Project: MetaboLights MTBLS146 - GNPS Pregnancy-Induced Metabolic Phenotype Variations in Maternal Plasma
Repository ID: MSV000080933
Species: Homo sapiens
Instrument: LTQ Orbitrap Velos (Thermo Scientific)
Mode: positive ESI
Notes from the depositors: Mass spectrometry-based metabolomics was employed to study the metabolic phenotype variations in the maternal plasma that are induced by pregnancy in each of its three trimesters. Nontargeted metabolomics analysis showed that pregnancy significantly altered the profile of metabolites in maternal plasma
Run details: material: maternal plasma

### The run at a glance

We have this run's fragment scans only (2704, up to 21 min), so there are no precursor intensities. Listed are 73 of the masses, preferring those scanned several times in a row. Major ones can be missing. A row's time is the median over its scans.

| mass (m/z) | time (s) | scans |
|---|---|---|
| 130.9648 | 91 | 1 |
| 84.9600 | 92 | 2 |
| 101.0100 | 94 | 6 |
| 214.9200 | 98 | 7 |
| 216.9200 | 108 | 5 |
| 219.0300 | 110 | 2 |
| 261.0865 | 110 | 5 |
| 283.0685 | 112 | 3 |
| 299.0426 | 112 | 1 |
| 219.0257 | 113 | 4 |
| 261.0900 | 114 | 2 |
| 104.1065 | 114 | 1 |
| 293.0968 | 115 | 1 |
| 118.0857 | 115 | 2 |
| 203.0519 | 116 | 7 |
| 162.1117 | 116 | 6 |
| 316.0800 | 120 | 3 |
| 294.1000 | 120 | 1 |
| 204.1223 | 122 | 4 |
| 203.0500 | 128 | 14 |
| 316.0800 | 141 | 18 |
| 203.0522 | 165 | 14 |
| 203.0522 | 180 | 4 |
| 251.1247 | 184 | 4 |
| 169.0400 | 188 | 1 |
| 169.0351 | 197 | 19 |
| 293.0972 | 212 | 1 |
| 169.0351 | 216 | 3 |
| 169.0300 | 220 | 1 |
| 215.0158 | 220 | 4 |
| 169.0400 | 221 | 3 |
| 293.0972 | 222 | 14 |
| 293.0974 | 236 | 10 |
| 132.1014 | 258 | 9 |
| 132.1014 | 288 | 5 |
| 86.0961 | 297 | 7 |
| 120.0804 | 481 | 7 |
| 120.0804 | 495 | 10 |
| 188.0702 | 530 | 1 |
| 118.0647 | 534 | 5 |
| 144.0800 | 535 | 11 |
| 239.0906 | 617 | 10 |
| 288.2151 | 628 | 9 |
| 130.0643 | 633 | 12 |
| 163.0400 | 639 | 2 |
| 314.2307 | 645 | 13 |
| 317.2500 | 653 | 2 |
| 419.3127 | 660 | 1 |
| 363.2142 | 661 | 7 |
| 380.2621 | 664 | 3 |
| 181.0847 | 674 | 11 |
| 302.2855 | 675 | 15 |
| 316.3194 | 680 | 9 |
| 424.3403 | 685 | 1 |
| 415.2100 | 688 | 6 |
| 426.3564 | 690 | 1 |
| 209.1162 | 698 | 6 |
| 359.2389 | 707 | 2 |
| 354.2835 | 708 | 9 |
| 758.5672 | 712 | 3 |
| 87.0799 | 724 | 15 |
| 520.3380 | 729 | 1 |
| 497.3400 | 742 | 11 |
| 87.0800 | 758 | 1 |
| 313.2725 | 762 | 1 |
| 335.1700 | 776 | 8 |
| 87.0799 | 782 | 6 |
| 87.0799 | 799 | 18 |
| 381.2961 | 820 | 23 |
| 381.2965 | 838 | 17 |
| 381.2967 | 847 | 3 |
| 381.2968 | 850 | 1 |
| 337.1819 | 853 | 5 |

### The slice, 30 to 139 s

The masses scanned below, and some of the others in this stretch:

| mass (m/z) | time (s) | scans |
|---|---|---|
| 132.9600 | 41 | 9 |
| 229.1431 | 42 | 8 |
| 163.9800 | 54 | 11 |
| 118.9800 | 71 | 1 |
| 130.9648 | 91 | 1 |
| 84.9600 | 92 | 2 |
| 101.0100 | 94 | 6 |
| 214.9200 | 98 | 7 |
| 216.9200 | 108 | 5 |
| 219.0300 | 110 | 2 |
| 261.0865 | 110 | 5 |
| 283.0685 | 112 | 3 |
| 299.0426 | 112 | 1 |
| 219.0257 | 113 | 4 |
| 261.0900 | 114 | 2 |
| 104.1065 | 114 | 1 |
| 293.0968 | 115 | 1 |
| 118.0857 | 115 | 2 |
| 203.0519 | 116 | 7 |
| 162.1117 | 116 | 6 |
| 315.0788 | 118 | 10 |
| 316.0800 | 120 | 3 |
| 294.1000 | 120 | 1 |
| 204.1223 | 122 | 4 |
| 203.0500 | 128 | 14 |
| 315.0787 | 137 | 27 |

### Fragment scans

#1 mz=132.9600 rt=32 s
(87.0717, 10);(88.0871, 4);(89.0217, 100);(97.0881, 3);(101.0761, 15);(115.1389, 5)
Likely inorganic or metal-containing ion. A better scan would help confirm this. Confidence 0.78.

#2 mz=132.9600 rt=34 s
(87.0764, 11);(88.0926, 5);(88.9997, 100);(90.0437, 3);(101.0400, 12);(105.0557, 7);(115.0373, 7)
Likely inorganic or metal-containing ion. A better scan would help confirm this. Confidence 0.78.

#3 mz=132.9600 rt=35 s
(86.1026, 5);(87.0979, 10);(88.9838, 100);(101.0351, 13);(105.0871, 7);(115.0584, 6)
Likely inorganic or metal-containing ion. A better scan would help confirm this. Confidence 0.78.

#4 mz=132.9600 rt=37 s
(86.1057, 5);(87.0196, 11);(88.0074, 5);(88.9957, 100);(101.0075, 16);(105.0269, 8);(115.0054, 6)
Likely inorganic or metal-containing ion. A better scan would help confirm this. Confidence 0.78.

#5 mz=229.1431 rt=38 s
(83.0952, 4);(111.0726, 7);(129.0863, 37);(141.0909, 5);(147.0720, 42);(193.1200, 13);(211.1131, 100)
Best ion formula, uncertain: C12H21O4+. A better scan would help confirm this. Some main peaks are unassigned, so the spectrum may be mixed.

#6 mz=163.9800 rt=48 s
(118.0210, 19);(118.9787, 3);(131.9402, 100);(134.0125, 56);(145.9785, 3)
Likely inorganic or metal-containing ion. A better scan would help confirm this. Confidence 0.78.

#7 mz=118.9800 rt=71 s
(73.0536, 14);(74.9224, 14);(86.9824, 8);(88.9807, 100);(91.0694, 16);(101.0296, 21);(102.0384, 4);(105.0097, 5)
Likely inorganic or metal-containing ion. A better scan would help confirm this. Confidence 0.78.

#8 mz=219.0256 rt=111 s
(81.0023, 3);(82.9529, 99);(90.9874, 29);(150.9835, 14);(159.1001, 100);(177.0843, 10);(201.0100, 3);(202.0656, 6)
Likely inorganic or metal-containing ion. A better scan would help confirm this. Confidence 0.78.

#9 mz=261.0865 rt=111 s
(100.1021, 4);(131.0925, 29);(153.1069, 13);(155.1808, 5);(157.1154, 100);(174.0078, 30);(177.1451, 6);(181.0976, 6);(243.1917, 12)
Composition C8H18N2NaO4S+; not identified further. A better scan would help confirm this.

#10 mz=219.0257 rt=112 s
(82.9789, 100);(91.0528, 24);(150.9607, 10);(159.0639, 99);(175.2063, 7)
Likely inorganic or metal-containing ion. A better scan would help confirm this. Confidence 0.78.

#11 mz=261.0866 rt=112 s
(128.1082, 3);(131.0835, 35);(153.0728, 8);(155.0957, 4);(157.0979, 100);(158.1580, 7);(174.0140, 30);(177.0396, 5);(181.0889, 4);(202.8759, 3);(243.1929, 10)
[M+Na]+ of C8H18N2O4S, probably 4-(2-Hydroxyethyl)-1-piperazineethanesulfonic acid, O=S(=O)(O)CCN1CCN(CCO)CC1. A better scan would help confirm this. Confidence 0.87.
Peak formulas, by exact mass:
157.0979 C7H13N2O2+
Possible structures for C8H18N2O4S [M+Na]+ (probability):
4-(2-Hydroxyethyl)-1-piperazineethanesulfonic acid, O=S(=O)(O)CCN1CCN(CCO)CC1, p=0.87
not listed, p=0.13

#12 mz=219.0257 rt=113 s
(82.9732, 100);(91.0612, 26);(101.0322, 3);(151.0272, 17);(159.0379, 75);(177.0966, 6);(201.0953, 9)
Likely inorganic or metal-containing ion. A better scan would help confirm this. Confidence 0.78.

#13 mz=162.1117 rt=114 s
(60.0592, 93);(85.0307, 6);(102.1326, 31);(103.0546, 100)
Best ion formula, uncertain: C7H16NO3+. A better scan would help confirm this. Some main peaks are unassigned, so the spectrum may be mixed.

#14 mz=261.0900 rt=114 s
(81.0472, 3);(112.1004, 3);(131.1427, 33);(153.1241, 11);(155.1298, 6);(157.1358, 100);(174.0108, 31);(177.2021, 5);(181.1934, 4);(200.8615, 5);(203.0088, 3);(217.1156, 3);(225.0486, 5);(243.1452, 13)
Composition C8H18N2NaO4S+; not identified further. A better scan would help confirm this. Some main peaks are unassigned, so the spectrum may be mixed.

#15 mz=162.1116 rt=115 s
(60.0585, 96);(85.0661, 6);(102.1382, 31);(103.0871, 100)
Best ion formula, uncertain: C7H16NO3+. A better scan would help confirm this. Some main peaks are unassigned, so the spectrum may be mixed.

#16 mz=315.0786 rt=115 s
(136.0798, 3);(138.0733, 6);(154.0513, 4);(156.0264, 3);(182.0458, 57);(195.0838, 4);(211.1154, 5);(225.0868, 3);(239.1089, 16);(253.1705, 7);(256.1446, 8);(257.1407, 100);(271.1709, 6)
Composition C10H16N2NaO8+; not identified further. A better scan would help confirm this. Some main peaks are unassigned, so the spectrum may be mixed.

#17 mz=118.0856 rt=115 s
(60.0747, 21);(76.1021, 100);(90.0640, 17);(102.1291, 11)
Best ion formula, uncertain: C5H12NO2+. Some main peaks are unassigned, so the spectrum may be mixed.

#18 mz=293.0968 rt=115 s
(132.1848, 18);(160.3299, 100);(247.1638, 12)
Composition C10H17N2O8+; not identified further. A better scan would help confirm this. Some main peaks are unassigned, so the spectrum may be mixed.

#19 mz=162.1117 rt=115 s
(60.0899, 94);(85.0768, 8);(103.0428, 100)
Best ion formula, uncertain: C7H16NO3+. Some main peaks are unassigned, so the spectrum may be mixed.

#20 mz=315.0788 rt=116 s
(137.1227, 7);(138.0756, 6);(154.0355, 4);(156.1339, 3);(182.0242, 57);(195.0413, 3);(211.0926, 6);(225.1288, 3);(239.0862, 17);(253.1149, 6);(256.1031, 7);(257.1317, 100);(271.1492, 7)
Best ion formula, uncertain: C10H16N2NaO8+. A better scan would help confirm this. Some main peaks are unassigned, so the spectrum may be mixed.

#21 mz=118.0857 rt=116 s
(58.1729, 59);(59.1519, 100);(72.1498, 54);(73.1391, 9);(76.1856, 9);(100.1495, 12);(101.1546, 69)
Best ion formula, uncertain: C5H12NO2+. A better scan would help confirm this. Some main peaks are unassigned, so the spectrum may be mixed.

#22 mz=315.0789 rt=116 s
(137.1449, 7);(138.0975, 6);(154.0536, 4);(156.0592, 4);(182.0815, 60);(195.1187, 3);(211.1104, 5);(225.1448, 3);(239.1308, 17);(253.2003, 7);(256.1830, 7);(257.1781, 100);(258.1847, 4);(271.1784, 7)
Best ion formula, uncertain: C10H16N2NaO8+. A better scan would help confirm this. Some main peaks are unassigned, so the spectrum may be mixed.

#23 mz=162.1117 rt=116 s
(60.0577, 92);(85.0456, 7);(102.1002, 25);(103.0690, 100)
Best ion formula, uncertain: C7H16NO3+. A better scan would help confirm this. Some main peaks are unassigned, so the spectrum may be mixed.

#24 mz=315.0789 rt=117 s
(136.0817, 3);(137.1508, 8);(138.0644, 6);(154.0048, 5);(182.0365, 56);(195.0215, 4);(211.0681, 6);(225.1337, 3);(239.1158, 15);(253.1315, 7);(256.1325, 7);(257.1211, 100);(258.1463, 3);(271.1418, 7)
Best ion formula, uncertain: C10H16N2NaO8+. A better scan would help confirm this. Some main peaks are unassigned, so the spectrum may be mixed.

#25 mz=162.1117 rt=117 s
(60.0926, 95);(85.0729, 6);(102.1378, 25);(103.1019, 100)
Best ion formula, uncertain: C7H16NO3+. A better scan would help confirm this. Some main peaks are unassigned, so the spectrum may be mixed.

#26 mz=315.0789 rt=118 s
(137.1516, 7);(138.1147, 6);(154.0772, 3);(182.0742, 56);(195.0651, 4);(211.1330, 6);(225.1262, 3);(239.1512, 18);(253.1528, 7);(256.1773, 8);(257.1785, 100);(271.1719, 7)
Composition C10H16N2NaO8+; not identified further. A better scan would help confirm this. Some main peaks are unassigned, so the spectrum may be mixed.

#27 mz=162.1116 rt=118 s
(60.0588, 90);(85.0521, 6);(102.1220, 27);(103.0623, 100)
Best ion formula, uncertain: C7H16NO3+. A better scan would help confirm this. Some main peaks are unassigned, so the spectrum may be mixed.

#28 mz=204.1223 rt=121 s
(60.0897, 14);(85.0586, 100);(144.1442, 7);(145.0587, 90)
Composition C9H18NO4+; not identified further. A better scan would help confirm this. Some main peaks are unassigned, so the spectrum may be mixed.

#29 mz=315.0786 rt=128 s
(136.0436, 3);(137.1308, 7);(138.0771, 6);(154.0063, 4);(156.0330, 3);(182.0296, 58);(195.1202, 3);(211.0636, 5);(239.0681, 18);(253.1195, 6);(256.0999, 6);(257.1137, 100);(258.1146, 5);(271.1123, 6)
Best ion formula, uncertain: C10H16N2NaO8+. A better scan would help confirm this. Some main peaks are unassigned, so the spectrum may be mixed.

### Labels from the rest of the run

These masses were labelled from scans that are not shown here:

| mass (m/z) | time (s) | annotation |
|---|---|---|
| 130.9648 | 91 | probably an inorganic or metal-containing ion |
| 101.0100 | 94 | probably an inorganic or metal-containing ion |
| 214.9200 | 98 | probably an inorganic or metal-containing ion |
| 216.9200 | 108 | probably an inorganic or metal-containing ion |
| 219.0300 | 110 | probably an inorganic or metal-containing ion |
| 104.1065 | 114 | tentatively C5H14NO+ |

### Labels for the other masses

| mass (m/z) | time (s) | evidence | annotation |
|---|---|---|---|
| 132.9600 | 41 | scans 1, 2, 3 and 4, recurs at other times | probably an inorganic or metal-containing ion (perhaps background, or a peak's tail) |
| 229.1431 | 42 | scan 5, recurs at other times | tentatively C12H21O4+ (the spectrum may be mixed) (perhaps background, or a peak's tail) |
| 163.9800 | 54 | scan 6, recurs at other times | probably an inorganic or metal-containing ion (perhaps background, or a peak's tail) |
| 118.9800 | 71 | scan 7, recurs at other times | probably an inorganic or metal-containing ion (perhaps background, or a peak's tail) |
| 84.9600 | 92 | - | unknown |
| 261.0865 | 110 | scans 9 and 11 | likely 4-(2-Hydroxyethyl)-1-piperazineethanesulfonic acid, C8H18N2O4S [M+Na]+, usually a lab contaminant |
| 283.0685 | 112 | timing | probably [M+2Na-H]+ of the molecule that gives 261.0865 (C8H18N2O4S), usually a lab contaminant |
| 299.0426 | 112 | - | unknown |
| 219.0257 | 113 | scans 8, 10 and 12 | probably an inorganic or metal-containing ion |
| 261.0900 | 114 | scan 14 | probably C8H18N2NaO4S+ (the spectrum may be mixed) |
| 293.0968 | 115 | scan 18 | probably C10H17N2O8+ (the spectrum may be mixed) |
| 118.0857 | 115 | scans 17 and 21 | tentatively C5H12NO2+ (the spectrum may be mixed) |
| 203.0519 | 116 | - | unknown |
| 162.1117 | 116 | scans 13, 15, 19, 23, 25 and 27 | tentatively C7H16NO3+ (the spectrum may be mixed) |
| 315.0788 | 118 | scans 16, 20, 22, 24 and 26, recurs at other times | probably C10H16N2NaO8+ (the spectrum may be mixed) (perhaps background, or a peak's tail) |
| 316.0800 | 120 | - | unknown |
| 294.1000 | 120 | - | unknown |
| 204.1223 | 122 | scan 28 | probably C9H18NO4+ (the spectrum may be mixed) |
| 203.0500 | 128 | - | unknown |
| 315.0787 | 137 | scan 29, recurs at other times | tentatively C10H16N2NaO8+ (the spectrum may be mixed) (perhaps background, or a peak's tail) |

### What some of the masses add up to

- At 110 s, 2 masses probably come from one molecule, likely 4-(2-Hydroxyethyl)-1-piperazineethanesulfonic acid (C8H18N2O4S), usually a lab contaminant: 261.0865 [M+Na]+ and 283.0685 [M+2Na-H]+.